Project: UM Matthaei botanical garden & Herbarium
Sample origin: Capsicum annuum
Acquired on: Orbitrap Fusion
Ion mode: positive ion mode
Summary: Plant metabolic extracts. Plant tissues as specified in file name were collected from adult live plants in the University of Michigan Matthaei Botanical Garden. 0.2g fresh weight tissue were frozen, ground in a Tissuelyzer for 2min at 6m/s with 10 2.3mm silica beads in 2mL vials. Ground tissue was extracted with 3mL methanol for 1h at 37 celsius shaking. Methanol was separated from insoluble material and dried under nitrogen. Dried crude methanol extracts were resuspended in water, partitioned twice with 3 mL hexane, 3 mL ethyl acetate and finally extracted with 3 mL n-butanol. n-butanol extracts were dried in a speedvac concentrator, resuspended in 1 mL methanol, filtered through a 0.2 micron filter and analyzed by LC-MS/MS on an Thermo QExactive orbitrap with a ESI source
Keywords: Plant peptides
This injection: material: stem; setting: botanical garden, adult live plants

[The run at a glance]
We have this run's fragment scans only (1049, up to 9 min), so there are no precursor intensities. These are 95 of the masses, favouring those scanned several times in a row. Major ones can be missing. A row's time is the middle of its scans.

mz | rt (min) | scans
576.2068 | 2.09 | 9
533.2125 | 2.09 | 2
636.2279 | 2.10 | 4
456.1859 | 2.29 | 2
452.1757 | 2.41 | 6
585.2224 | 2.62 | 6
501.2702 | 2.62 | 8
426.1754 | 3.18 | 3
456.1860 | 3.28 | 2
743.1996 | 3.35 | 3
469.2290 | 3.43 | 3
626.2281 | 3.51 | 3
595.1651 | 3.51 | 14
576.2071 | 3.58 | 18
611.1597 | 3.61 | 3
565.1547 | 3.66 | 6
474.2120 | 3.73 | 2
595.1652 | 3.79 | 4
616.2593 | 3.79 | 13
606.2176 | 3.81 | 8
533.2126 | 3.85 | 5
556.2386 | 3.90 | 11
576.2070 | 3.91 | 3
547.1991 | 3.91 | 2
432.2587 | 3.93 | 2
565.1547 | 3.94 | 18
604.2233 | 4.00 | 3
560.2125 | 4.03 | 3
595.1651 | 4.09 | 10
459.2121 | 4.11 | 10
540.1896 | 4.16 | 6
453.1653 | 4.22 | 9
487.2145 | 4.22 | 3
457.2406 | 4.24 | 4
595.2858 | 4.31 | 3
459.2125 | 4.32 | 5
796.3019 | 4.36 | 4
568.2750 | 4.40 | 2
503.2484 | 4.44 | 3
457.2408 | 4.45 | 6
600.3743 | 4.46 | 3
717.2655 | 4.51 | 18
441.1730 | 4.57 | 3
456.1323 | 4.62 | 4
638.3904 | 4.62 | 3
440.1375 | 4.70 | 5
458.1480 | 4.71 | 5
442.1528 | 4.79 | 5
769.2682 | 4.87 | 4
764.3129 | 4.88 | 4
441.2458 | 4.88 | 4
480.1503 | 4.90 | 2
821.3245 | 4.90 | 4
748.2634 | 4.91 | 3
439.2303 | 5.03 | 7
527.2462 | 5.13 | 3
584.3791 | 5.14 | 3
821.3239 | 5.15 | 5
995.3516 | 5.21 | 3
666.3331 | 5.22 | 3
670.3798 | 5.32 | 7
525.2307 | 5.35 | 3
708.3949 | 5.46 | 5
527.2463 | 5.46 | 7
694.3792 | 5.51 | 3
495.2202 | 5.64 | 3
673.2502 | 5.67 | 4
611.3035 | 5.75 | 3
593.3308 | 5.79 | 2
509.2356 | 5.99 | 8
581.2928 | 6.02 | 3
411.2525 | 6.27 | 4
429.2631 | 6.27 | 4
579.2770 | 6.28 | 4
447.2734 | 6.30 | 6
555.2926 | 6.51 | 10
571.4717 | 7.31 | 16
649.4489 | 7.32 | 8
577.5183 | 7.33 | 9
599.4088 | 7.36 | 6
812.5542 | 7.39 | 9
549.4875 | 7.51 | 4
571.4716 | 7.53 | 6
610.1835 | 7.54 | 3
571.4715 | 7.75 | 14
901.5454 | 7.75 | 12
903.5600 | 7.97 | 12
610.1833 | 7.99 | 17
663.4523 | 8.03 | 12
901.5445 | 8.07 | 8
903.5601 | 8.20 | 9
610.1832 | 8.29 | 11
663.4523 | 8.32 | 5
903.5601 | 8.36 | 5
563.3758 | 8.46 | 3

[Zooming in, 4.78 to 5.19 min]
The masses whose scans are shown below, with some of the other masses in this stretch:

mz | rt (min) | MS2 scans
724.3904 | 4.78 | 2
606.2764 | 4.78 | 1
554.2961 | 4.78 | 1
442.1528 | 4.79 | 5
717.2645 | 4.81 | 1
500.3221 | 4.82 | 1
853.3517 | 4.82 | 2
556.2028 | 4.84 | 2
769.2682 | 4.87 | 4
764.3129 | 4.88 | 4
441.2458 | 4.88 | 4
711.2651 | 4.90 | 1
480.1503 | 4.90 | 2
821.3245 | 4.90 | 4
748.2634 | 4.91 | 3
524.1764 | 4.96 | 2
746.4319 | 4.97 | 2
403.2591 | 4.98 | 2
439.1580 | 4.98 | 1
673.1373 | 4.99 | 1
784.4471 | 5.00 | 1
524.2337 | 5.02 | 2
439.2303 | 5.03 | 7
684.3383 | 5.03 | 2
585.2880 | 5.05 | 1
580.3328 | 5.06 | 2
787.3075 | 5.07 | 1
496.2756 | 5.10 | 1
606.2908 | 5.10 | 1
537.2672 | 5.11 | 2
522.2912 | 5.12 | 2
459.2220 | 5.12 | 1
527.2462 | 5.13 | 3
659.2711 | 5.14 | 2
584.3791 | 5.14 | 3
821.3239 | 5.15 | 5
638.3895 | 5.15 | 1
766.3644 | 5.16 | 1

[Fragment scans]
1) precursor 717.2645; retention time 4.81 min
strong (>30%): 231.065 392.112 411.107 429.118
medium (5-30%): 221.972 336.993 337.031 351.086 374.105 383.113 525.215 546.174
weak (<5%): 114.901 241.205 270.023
Likely formula C38H40N2O12 ([M+H]+, ion C38H41N2O12+). A better scan would help confirm this. Estimated probability 0.82.
Ranked candidates for C38H40N2O12 [M+H]+: COc1cc(C2c3c(cc(OC)c(O)c3OC)C=C(C(=O)NCC(O)c3ccc(O)cc3)C2C(=O)NCC(O)c2ccc(O)cc2)cc(OC)c1O (in silico) 0.16 | something else 0.84
Peak formulas, by exact mass: 546.174 = C30H28NO9+ | 525.215 = C35H29N2O3+ | 429.118 = C22H21O9+ | 411.107 = C22H19O8+ | 392.112 = C22H18NO6+ | 383.113 = C21H19O7+ | 351.086 = C20H15O6+ | 337.031 = C13H9N2O9+ | 270.023 = C10H8NO8+ | 231.065 = C13H11O4+

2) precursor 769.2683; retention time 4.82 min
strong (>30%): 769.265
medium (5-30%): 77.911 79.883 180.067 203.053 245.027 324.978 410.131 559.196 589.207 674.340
Tentative composition C37H46NaO16+. A better scan would help confirm this.

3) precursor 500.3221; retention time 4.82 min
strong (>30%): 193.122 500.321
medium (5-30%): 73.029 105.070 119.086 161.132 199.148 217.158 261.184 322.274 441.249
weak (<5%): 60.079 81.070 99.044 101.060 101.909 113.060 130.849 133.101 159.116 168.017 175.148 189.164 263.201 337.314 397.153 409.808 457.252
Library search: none. Tentative formulas, best first: C26H46NO8+, score 0.37. Precursor loses C3H9N to 441.249. Small ions: 161.132 C12H17+, 159.116 C12H15+, 133.101 C10H13+, 119.086 C9H11+, 113.060 C6H9O2+, 105.070 C8H9+, 101.060 C5H9O2+, 99.044 C5H7O2+, 81.070 C6H9+.

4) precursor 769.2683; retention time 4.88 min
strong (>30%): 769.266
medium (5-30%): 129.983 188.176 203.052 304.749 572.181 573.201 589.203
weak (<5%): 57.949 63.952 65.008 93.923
Likely formula C37H46O16 ([M+Na]+, ion C37H46NaO16+). A better scan would help confirm this. Estimated probability 0.79.
Peak formulas, by exact mass: 769.266 = C37H46NaO16+ precursor | 589.203 = C31H34NaO10+ | 203.052 = C6H12NaO6+

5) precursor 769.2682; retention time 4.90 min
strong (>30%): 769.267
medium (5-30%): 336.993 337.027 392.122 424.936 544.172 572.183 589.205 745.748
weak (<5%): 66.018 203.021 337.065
The ion is C37H46NaO16+. A better scan would help confirm this.

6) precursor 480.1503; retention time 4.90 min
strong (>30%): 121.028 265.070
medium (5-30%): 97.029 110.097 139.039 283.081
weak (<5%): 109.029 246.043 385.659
Likely formula C22H22O11 ([M+NH4]+, ion C22H26NO11+). Estimated probability 0.81.
Peak formulas, by exact mass: 283.081 = C13H15O7+ | 265.070 = C13H13O6+ | 139.039 = C7H7O3+ | 121.028 = C7H5O2+ | 109.029 = C6H5O2+ | 97.029 = C5H5O2+

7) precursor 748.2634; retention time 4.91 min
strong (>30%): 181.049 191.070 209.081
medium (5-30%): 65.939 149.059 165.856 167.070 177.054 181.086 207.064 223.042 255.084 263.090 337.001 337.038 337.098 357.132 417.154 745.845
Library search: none. Tentative formulas, best first: C32H46NO19+, score 0.25. Small ions: 167.070 C9H11O3+.

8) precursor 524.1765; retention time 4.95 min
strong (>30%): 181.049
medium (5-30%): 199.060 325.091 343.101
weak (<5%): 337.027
Likely formula C24H26O12 ([M+NH4]+, ion C24H30NO12+). Estimated probability 0.99. Likely class: Tannins.
Ranked candidates for C24H26O12 [M+NH4]+: COc1cc(C(=O)OCC2OC(Oc3ccccc3C=CC(=O)O)C(O)C(O)C2O)cc(OC)c1O (in silico) 0.13 | something else 0.87
Peak formulas, by exact mass: 343.101 = C15H19O9+ | 325.091 = C15H17O8+ | 199.060 = C9H11O5+ | 181.049 = C9H9O4+

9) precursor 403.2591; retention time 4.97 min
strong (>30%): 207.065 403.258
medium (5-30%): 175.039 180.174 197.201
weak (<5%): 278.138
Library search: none. Tentative formulas, best first: C23H35N2O4+, score 0.79. Top candidate: [M+H]+ of C23H34N2O4. Assuming C23H35N2O4+: fragment formulas: 278.138 C15H20NO4+, 207.065 C11H11O4+, 197.201 C12H25N2+, 180.174 C12H22N+, 175.039 C10H7O3+.

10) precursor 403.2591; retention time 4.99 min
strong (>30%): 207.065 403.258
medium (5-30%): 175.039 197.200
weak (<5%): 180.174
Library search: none. Tentative formulas, best first: C23H35N2O4+, score 0.75. Top candidate: [M+H]+ of C23H34N2O4. Assuming C23H35N2O4+: peaks explained: 207.065 C11H11O4+, 197.200 C12H25N2+, 180.174 C12H22N+, 175.039 C10H7O3+.

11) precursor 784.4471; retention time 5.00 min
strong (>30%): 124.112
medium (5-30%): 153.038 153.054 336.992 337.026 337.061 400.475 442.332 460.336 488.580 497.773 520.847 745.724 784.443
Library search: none. Formula: undetermined. Small ions: 153.054 C8H9O3+, 124.112 C8H14N+.

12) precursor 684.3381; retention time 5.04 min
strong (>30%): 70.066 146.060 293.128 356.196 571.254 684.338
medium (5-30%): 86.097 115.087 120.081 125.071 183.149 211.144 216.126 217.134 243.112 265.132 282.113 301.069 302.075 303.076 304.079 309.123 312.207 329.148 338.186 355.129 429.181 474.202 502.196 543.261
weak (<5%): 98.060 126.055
Likely formula C38H45N5O7 ([M+H]+, ion C38H46N5O7+). Estimated probability 0.95.
Peak formulas, by exact mass: 684.338 = C38H46N5O7+ precursor | 571.254 = C32H35N4O6+ | 502.196 = C28H28N3O6+ | 474.202 = C27H28N3O5+ | 429.181 = C26H25N2O4+ | 356.196 = C20H26N3O3+ | 355.129 = C19H19N2O5+ | 338.186 = C20H24N3O2+ | 329.148 = C16H19N5O3+• | 312.207 = C19H26N3O+ | 309.123 = C18H17N2O3+ | 303.076 = C18H11N2O3+ | 293.128 = C18H17N2O2+ | 282.113 = C17H16NO3+ | 265.132 = C15H15N5+• | 243.112 = C14H15N2O2+ | 217.134 = C13H17N2O+ | 211.144 = C11H19N2O2+ | 183.149 = C10H19N2O+ | 146.060 = C9H8NO+ | 126.055 = C6H8NO2+ | 125.071 = C6H9N2O+ | 120.081 = C8H10N+ | 115.087 = C5H11N2O+ | 98.060 = C5H8NO+ | 86.097 = C5H12N+ | 70.066 = C4H8N+

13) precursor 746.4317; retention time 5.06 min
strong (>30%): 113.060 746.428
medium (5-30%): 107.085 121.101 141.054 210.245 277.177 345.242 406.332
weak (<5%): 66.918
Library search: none. Formula: undetermined. Small ions: 141.054 C7H9O3+, 121.101 C9H13+, 113.060 C6H9O2+, 107.085 C8H11+.

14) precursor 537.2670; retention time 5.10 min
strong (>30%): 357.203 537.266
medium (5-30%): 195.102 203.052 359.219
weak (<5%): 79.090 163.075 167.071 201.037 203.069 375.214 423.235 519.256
Likely formula C26H42O10 ([M+Na]+, ion C26H42NaO10+). Estimated probability 0.91.
Peak formulas, by exact mass: 537.266 = C26H42NaO10+ precursor | 519.256 = C26H40NaO9+ (loss of H2O) | 423.235 = C21H36NaO7+ | 375.214 = C20H32NaO5+ | 359.219 = C20H32NaO4+ | 357.203 = C20H30NaO4+ | 203.069 = C12H11O3+ | 203.052 = C6H12NaO6+ | 201.037 = C6H10NaO6+ | 195.102 = C11H15O3+ | 167.071 = C9H11O3+ | 163.075 = C10H11O2+

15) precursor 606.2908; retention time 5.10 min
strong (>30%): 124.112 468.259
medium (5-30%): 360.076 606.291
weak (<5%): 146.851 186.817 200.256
Tentative composition C32H40N5O7+. Another ion of the same compound would help confirm this. Estimated probability 0.62.
Peak formulas, by exact mass: 606.291 = C32H40N5O7+ precursor | 468.259 = C25H34N5O4+ | 124.112 = C8H14N+

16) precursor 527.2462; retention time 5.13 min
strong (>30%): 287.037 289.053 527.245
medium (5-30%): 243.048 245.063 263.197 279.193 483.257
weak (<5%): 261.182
Likely formula C24H40O11 ([M+Na]+, ion C24H40NaO11+). Estimated probability 0.89.
Peak formulas, by exact mass: 527.245 = C24H40NaO11+ precursor | 483.257 = C23H40NaO9+ (loss of CO2) | 289.053 = C9H14NaO9+ | 287.037 = C9H12NaO9+ | 279.193 = C15H28NaO3+ | 263.197 = C15H28NaO2+ | 261.182 = C15H26NaO2+ | 245.063 = C8H14NaO7+ | 243.048 = C8H12NaO7+

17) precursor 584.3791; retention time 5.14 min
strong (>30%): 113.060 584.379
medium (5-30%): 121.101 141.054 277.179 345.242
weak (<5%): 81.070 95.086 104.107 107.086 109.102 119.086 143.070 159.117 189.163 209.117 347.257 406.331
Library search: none. Tentative formulas, best first: C31H54NO9+, score 0.75. Assuming C31H54NO9+: peaks explained: 406.331 C25H44NO3+, 347.257 C22H35O3+, 345.242 C22H33O3+, 277.179 C17H25O3+, 209.117 C12H17O3+, 189.163 C14H21+, 159.117 C12H15+, 143.070 C7H11O3+, 141.054 C7H9O3+, 121.101 C9H13+, 119.086 C9H11+, 113.060 C6H9O2+, 109.102 C8H13+, 107.086 C8H11+, 95.086 C7H11+, 81.070 C6H9+.

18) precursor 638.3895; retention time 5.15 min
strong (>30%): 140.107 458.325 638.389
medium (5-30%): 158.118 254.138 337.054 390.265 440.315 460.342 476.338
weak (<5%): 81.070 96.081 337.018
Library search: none. Tentative formulas, best first: C34H56NO10+, score 0.71. Assuming C34H56NO10+: assigned product ions: 476.338 C28H46NO5+, 460.342 C28H46NO4+, 458.325 C28H44NO4+, 440.315 C28H42NO3+, 390.265 C23H36NO4+, 337.054 C15H13O9+, 254.138 C13H20NO4+, 158.118 C8H16NO2+, 81.070 C6H9+. Precursor loses C6H10O5 to 476.338, C6H12O6 to 458.325.

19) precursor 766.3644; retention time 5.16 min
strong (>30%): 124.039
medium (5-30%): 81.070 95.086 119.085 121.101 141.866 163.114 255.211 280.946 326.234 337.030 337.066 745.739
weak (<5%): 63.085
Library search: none. Formula: undetermined. Small ions: 124.039 C6H6NO2+, 121.101 C9H13+, 119.085 C9H11+, 95.086 C7H11+, 81.070 C6H9+.

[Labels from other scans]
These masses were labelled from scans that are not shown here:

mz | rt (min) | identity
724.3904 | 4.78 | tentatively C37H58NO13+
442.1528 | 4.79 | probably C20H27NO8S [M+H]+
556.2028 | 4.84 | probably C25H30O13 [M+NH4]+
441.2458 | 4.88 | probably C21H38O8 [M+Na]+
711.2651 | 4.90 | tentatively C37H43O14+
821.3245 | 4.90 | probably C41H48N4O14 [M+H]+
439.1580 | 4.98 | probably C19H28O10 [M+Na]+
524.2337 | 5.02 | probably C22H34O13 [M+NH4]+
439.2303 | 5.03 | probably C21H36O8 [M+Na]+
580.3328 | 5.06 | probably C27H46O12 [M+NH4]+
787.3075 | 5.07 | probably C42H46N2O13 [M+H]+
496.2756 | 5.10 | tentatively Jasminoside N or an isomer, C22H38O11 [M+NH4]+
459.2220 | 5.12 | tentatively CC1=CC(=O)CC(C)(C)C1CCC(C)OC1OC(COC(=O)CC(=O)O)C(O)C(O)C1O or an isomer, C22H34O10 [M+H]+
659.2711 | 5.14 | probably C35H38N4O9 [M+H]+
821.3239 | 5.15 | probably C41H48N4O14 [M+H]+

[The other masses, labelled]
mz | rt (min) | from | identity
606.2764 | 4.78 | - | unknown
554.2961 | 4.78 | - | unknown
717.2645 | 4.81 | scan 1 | probably C38H40N2O12 [M+H]+
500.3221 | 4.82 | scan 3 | unknown
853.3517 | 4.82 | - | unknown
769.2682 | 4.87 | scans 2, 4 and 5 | probably C37H46O16 [M+Na]+
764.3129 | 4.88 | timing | probably [M+NH4]+ of the molecule that gives 769.2682 (C37H46O16)
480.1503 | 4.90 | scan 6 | probably C22H22O11 [M+NH4]+
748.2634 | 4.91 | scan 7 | unknown
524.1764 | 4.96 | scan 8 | probably C24H26O12 [M+NH4]+
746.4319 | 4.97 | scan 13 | unknown
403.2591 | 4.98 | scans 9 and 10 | unknown
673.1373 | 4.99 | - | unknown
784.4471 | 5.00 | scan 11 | unknown
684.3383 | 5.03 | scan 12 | probably C38H45N5O7 [M+H]+
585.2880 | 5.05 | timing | probably [M+Na]+ of the molecule that gives 580.3328 (C27H46O12)
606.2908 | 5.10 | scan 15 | tentatively C32H40N5O7+
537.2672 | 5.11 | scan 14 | probably C26H42O10 [M+Na]+
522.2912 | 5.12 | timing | probably [M+NH4]+ of the molecule that gives 527.2462 (C24H40O11)
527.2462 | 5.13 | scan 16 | probably C24H40O11 [M+Na]+
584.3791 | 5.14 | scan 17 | unknown
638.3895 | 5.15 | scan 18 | unknown
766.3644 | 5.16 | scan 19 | unknown

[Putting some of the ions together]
- At 4.87 min, 2 masses probably come from one molecule, C37H46O16: 769.2682 [M+Na]+ and 764.3129 [M+NH4]+.
- At 5.06 min, 2 masses probably come from one molecule, C27H46O12: 580.3328 [M+NH4]+ and 585.2880 [M+Na]+.
- At 5.13 min, 2 masses probably come from one molecule, C24H40O11: 527.2462 [M+Na]+ and 522.2912 [M+NH4]+.